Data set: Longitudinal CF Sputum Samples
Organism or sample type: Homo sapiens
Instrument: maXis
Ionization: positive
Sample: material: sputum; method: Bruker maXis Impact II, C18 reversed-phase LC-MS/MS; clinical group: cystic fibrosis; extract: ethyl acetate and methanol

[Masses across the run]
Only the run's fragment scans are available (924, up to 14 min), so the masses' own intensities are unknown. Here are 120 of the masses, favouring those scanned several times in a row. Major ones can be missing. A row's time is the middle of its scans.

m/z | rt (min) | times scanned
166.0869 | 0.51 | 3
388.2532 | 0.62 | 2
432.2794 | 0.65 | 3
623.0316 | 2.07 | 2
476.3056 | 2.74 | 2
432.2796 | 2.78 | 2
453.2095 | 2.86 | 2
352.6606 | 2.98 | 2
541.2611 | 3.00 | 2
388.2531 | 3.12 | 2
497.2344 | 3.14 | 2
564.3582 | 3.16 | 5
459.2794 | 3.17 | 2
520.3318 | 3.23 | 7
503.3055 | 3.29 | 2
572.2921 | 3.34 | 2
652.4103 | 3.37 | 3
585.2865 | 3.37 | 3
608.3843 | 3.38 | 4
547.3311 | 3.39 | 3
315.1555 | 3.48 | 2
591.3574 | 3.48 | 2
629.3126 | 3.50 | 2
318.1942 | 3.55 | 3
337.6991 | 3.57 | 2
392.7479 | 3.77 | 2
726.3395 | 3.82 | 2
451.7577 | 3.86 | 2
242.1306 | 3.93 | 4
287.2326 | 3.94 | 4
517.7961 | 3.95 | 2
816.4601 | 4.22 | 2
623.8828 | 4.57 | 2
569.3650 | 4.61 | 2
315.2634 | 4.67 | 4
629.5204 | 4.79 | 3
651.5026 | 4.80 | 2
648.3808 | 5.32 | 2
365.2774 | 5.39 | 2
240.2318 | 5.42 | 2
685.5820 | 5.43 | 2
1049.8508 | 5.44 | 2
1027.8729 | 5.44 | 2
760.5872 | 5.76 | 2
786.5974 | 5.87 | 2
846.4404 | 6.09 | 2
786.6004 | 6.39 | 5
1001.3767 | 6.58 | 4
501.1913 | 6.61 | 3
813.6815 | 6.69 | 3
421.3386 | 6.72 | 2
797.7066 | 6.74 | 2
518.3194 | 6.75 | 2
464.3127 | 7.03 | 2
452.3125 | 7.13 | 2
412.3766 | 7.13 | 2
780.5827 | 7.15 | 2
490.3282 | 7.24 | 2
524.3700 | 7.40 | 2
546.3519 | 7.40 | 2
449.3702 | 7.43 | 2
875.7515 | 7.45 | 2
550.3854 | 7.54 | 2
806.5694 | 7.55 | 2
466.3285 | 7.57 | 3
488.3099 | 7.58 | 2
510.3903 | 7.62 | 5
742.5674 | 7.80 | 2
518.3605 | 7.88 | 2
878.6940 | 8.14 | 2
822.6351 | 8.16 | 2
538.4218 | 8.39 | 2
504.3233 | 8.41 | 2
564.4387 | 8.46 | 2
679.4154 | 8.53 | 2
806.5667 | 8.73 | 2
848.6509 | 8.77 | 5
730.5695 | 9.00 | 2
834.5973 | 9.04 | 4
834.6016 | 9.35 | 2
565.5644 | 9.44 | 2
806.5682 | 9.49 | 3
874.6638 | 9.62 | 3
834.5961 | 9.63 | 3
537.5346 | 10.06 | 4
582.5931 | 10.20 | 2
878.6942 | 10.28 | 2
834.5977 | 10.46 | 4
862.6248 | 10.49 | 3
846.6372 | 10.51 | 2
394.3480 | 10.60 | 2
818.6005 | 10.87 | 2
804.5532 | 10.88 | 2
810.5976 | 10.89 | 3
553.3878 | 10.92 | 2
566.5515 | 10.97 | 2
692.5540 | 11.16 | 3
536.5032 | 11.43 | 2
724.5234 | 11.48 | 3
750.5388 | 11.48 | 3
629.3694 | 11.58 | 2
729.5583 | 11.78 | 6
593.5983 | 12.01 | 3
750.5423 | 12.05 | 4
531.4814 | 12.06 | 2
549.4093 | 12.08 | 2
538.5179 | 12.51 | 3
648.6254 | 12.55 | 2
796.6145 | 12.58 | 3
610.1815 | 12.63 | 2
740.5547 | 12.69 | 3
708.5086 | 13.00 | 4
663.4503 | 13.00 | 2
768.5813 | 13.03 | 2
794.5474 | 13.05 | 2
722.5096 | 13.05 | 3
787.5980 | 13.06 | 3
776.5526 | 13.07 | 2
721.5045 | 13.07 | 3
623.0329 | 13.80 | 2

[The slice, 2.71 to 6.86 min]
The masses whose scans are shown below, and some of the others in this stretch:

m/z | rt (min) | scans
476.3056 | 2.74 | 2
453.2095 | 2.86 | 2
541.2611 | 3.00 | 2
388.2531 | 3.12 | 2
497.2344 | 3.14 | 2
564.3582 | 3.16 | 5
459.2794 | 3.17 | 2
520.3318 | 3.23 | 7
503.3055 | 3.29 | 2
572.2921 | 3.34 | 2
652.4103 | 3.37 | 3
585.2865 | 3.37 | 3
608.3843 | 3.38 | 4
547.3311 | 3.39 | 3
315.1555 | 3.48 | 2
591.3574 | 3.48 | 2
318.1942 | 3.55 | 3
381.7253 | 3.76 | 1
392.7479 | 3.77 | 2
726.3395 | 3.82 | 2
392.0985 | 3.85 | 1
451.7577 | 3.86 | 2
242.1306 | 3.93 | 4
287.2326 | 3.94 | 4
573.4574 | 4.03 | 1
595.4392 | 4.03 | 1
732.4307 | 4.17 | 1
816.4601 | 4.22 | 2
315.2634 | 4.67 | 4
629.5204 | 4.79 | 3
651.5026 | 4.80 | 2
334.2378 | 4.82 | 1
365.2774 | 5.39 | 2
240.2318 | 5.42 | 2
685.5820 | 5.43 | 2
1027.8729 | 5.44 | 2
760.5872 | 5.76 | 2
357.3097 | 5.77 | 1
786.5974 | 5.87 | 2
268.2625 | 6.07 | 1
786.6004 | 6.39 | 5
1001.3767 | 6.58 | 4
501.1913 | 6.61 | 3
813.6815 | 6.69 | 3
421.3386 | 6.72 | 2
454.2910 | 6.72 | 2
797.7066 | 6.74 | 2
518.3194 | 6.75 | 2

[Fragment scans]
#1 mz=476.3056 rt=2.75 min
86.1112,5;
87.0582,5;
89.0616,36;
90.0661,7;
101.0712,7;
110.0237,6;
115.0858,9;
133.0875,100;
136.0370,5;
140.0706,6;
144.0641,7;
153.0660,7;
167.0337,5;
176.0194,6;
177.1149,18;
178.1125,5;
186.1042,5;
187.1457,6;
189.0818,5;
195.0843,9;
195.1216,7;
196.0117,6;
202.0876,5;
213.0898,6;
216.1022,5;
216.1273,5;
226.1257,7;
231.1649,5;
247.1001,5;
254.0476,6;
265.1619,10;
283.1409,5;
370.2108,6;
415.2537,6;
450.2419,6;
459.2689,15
Best ion formula, uncertain: C20H46NO11+. Likely class: Organooxygen compounds.
Peak formulas, by exact mass: 167.0337 C8H7O4+; 176.0194 C5H6NO6+; 177.1149 C11H15NO+•; 195.1216 C8H19O5+; 213.0898 C14H13O2+; 216.1022 C13H14NO2+; 415.2537 C18H39O10+ loss of C2H7NO

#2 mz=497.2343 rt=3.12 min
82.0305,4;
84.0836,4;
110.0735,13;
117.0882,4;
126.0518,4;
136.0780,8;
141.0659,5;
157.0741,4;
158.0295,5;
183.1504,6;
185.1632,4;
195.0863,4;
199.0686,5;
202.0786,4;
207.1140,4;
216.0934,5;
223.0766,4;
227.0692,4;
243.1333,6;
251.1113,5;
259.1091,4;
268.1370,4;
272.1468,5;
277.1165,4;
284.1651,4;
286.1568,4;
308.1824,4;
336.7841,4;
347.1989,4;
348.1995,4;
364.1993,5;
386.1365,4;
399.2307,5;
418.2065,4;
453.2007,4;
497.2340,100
Best ion formula, uncertain: C20H42KO11+. This ion alone may not settle the call.

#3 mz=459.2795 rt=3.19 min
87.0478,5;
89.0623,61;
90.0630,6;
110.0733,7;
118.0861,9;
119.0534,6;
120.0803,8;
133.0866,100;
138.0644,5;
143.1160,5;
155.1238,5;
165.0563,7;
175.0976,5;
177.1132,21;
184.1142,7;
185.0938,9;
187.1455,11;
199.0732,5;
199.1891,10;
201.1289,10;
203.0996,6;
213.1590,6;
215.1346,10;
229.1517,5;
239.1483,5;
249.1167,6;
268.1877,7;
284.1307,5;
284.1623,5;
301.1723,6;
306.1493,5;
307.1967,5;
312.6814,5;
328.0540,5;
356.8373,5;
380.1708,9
Likely decaethylene glycol, OCCOCCOCCOCCOCCOCCOCCOCCOCCOCCO (C20H42O11, [M+H]+). Likely class: Organooxygen compounds.
Peak formulas, by exact mass: 133.0866 C6H13O3+; 239.1483 C10H23O6+
Chance of each structure for C20H42O11 [M+H]+: decaethylene glycol, OCCOCCOCCOCCOCCOCCOCCOCCOCCOCCO (0.79); something else (0.21)

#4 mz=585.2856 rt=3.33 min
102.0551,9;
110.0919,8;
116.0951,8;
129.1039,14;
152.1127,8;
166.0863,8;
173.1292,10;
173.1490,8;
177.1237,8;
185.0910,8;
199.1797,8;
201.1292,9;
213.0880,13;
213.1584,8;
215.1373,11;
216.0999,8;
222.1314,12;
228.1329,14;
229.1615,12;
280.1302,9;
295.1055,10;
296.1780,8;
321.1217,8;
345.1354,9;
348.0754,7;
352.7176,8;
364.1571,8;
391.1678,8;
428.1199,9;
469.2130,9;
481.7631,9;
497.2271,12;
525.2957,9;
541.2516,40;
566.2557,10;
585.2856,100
Low-mass fragments fit 166.0863 C9H12NO2+, 102.0551 C4H8NO2+.

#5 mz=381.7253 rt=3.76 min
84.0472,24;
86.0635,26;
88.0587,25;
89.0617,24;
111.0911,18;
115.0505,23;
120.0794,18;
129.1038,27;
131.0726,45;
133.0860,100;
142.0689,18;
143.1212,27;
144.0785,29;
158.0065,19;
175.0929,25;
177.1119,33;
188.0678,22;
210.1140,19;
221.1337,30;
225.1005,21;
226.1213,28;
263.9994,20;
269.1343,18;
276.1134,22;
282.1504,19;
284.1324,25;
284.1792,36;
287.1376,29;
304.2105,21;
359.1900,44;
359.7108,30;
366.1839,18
Low-mass fragments fit 133.0860 C6H13O3+, 115.0505 C4H7N2O2+, 111.0911 C6H11N2+.

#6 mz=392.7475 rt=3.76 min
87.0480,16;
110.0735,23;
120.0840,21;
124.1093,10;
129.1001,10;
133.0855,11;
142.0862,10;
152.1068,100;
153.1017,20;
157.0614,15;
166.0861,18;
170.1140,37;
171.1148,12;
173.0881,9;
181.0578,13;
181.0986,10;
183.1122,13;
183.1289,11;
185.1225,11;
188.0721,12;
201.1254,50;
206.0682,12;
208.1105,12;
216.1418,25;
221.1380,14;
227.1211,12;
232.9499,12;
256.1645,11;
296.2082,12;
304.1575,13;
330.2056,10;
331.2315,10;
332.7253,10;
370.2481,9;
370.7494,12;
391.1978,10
Low-mass fragments fit 153.1017 C8H13N2O+, 152.1068 C9H14NO+, 142.0862 C7H12NO2+, 133.0855 C6H13O3+.

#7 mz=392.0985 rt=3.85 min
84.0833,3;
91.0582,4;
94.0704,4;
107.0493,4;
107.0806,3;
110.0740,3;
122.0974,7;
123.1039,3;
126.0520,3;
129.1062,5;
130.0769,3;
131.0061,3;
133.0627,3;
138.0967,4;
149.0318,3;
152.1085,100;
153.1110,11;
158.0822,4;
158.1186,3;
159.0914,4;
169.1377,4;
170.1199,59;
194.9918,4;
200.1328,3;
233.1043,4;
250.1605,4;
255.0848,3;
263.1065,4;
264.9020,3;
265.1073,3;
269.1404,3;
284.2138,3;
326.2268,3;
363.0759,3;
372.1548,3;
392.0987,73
Best ion formula, uncertain: C19H22NO4S2+. This scan alone may not settle the call.

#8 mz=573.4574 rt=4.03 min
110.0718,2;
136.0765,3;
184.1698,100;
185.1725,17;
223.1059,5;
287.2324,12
Best ion formula, uncertain: C30H61N4O6+. This ion alone may not settle the call.
Peak formulas, by exact mass: 184.1698 C11H22NO+; 287.2324 C15H31N2O3+

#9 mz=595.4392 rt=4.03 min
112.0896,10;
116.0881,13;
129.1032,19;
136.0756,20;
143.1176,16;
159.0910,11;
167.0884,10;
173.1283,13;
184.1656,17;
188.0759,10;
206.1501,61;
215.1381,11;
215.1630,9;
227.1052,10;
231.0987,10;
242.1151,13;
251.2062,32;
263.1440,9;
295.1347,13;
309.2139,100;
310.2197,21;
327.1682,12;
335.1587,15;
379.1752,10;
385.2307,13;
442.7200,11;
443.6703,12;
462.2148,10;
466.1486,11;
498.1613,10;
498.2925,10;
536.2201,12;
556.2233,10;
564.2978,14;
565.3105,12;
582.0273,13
Tentatively carboxymethyl-dimethyl-[3-(octanoylamino)propyl]azanium, CCCCCCCC(=O)NCCC[N+](C)(C)CC(=O)[O-] (C15H30N2O3, [2M+Na]+). This ion alone may not settle the call.
Peak formulas, by exact mass: 136.0756 C8H10NO+; 143.1176 C7H15N2O+; 159.0910 C10H11N2+; 173.1283 C8H17N2O2+; 206.1501 C8H20N3O3+; 215.1381 C10H19N2O3+; 215.1630 C12H23O3+; 385.2307 C17H34N2NaO6+

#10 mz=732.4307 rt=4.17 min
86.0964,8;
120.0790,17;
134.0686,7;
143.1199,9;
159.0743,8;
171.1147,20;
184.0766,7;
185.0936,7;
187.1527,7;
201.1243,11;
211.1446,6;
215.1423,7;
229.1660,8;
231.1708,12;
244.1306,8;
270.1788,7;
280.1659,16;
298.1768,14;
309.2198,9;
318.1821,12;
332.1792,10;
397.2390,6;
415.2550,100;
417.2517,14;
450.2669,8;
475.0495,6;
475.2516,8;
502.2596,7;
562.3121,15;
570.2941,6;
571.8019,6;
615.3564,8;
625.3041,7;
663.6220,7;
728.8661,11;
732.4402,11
Best ion formula, uncertain: C36H58N7O9+. This scan alone may not settle the call.
Peak formulas, by exact mass: 86.0964 C5H12N+; 211.1446 C11H19N2O2+; 215.1423 C15H19O+; 229.1660 C10H21N4O2+; 231.1708 C11H23N2O3+; 244.1306 C11H14N7+; 280.1659 C14H22N3O3+; 415.2550 C19H35N4O6+; 450.2669 C17H36N7O7+; 502.2596 C20H36N7O8+; 562.3121 C29H44N3O8+ loss of C7H14N4O; 570.2941 C34H40N3O5+

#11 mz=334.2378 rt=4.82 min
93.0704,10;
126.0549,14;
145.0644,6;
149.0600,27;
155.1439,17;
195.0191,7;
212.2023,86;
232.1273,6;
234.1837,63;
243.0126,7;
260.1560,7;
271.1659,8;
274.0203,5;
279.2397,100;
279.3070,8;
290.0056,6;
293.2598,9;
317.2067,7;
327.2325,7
Low-mass fragments fit 126.0549 C6H8NO2+, 93.0704 C7H9+.

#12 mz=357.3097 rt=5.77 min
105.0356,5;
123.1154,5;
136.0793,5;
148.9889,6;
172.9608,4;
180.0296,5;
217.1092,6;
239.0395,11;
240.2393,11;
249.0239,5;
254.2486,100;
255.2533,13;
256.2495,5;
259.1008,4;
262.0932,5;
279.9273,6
Best ion formula, uncertain: C20H41N2O3+.

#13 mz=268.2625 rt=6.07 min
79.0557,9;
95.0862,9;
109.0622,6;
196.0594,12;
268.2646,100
Best ion formula, uncertain: C17H34NO+.

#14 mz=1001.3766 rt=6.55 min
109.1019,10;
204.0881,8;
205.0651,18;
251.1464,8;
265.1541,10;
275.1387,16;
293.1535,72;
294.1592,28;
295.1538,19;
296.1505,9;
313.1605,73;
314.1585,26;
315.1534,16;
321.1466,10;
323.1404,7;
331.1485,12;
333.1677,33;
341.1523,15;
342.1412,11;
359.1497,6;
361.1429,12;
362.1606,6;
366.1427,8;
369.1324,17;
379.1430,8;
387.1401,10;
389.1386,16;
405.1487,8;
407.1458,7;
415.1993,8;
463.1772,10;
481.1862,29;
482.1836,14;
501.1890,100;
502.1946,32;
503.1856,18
Best ion formula, uncertain: C50H63F6O10S2+.
Peak formulas, by exact mass: 109.1019 C8H13+; 315.1534 C23H20F+; 341.1523 C24H21O2+

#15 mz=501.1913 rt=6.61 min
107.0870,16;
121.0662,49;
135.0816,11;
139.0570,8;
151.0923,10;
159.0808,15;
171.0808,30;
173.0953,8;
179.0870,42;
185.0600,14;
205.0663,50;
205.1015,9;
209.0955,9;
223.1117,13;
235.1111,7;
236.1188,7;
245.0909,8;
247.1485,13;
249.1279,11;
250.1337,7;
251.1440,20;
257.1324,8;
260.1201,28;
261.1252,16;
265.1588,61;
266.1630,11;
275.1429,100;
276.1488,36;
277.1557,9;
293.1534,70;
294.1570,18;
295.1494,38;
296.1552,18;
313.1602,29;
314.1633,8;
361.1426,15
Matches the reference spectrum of Fluticasone propionate. Formula C25H31F3O5S, ion [M+H]+, structure O(C(=O)CC)C1(C(=O)SCF)C(C)CC2C3CC(F)C4=CC(=O)C=CC4(C)C3(F)C(O)CC21C. Class: Steroids and steroid derivatives.
Peak formulas, by exact mass: 121.0662 C5H10FO2+; 135.0816 C6H12FO2+; 173.0953 C12H13O+; 209.0955 C15H13O+; 235.1111 C17H15O+

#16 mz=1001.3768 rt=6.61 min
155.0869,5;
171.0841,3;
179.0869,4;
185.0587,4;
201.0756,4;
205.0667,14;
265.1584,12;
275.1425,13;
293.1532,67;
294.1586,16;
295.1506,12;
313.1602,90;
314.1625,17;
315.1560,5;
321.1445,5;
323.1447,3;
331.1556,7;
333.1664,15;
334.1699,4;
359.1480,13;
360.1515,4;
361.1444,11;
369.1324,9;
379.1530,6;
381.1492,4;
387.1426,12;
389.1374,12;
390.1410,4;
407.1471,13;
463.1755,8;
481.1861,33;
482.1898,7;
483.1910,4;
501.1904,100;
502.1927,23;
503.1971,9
Appears at about the same time as scan 15, and the two masses fit one molecule, C25H31F3O5S, as [M+H]+ there and [2M+H]+ here. The ion is then C50H63F6O10S2+.
Peak formulas, by exact mass: 185.0587 C12H9O2+; 205.0667 C9H11F2O3+; 275.1425 C20H19O+

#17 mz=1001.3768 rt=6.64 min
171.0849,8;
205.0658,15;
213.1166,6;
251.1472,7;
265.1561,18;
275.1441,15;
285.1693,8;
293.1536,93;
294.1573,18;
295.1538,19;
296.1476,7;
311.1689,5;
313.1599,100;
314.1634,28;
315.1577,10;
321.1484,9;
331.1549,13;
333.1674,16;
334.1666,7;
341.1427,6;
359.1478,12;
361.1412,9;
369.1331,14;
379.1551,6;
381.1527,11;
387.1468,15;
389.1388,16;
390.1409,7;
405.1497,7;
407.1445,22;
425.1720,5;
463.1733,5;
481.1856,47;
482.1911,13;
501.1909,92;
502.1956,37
Appears at about the same time as scan 15, and the two masses fit one molecule, C25H31F3O5S, as [M+H]+ there and [2M+H]+ here. That would make the ion C50H63F6O10S2+.
Peak formulas, by exact mass: 251.1472 C12H24FO2S+

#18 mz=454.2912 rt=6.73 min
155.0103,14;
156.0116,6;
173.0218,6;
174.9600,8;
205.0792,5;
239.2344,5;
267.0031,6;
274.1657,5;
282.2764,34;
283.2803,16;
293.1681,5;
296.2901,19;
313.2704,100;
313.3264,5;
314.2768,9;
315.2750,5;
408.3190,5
Ion formula C21H45NO7P+; adduct and structure open. This scan alone may not settle the call.

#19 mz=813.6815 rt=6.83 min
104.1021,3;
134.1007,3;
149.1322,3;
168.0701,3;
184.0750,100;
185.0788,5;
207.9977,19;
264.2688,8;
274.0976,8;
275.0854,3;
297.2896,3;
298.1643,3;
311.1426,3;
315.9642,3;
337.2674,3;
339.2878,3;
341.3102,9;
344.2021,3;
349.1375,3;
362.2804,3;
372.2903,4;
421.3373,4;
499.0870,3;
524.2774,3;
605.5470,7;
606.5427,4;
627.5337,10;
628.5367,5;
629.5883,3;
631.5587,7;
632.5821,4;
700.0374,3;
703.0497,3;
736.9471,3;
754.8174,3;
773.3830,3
Probably PE-Cer 45:2;O2, C47H93N2O6P, as [M+H]+.
Peak formulas, by exact mass: 264.2688 C18H34N+

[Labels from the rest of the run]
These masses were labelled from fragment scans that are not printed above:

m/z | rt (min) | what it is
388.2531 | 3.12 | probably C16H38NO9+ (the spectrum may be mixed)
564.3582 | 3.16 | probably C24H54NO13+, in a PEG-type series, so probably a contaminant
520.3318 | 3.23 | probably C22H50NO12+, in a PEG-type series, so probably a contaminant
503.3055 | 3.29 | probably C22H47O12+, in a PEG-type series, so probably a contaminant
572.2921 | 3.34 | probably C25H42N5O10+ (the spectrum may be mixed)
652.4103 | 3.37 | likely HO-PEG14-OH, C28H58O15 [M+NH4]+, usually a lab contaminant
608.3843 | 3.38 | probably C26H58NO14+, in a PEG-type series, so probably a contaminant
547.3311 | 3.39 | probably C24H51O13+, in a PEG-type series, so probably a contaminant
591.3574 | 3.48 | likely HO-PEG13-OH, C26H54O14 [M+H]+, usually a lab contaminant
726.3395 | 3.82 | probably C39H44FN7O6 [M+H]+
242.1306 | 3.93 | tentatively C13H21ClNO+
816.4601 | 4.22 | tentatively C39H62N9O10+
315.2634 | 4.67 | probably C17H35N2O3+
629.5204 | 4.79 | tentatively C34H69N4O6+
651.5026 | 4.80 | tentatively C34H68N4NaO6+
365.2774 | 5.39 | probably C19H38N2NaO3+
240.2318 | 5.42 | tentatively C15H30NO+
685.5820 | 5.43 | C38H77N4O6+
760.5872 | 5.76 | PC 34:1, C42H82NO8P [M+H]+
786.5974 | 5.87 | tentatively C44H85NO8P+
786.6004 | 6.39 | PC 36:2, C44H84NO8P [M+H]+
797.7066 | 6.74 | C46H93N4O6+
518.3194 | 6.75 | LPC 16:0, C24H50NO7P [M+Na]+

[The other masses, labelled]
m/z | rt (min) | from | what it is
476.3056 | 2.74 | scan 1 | tentatively C20H46NO11+
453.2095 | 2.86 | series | likely a PEG-type polymer or detergent, one of a series 44.026 Da apart in neutral mass
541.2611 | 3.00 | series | likely a PEG-type polymer or detergent, one of a series 44.026 Da apart in neutral mass
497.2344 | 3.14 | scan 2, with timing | probably [M+K]+ of the molecule that gives 459.2794 (likely decaethylene glycol), usually a lab contaminant
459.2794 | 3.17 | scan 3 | likely decaethylene glycol, C20H42O11 [M+H]+, usually a lab contaminant
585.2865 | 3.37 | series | likely a PEG-type polymer or detergent, one of a series 44.026 Da apart in neutral mass
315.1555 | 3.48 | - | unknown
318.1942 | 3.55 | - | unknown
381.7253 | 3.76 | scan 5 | unknown
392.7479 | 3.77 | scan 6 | unknown
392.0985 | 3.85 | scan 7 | tentatively C19H22NO4S2+
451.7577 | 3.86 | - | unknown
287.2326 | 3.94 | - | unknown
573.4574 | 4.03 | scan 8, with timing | probably [2M+H]+ of the molecule that gives 595.4392 (C15H30N2O3), usually a lab contaminant
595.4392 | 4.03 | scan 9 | tentatively carboxymethyl-dimethyl-[3-(octanoylamino)propyl]azanium, C15H30N2O3 [2M+Na]+, usually a lab contaminant
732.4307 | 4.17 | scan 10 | tentatively C36H58N7O9+
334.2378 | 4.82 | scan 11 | unknown
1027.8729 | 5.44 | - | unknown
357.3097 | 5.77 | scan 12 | tentatively C20H41N2O3+
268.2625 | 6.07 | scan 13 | tentatively C17H34NO+
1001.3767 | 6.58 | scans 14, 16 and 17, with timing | probably [2M+H]+ of the molecule that gives 501.1913 (putatively Fluticasone propionate)
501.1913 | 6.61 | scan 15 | putatively Fluticasone propionate, C25H31F3O5S [M+H]+
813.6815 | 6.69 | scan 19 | likely PE-Cer 45:2;O2, C47H93N2O6P [M+H]+
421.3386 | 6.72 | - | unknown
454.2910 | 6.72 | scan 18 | probably C21H45NO7P+

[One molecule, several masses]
- At 3.17 min, 2 masses probably come from one molecule, likely decaethylene glycol (C20H42O11), usually a lab contaminant: 459.2794 [M+H]+ and 497.2344 [M+K]+.
- At 4.03 min, 2 masses probably come from one molecule, tentatively carboxymethyl-dimethyl-[3-(octanoylamino)propyl]azanium (C15H30N2O3), usually a lab contaminant: 595.4392 [2M+Na]+ and 573.4574 [2M+H]+.
- At 6.61 min, 2 masses probably come from one molecule, putatively Fluticasone propionate (C25H31F3O5S): 501.1913 [M+H]+ and 1001.3767 [2M+H]+.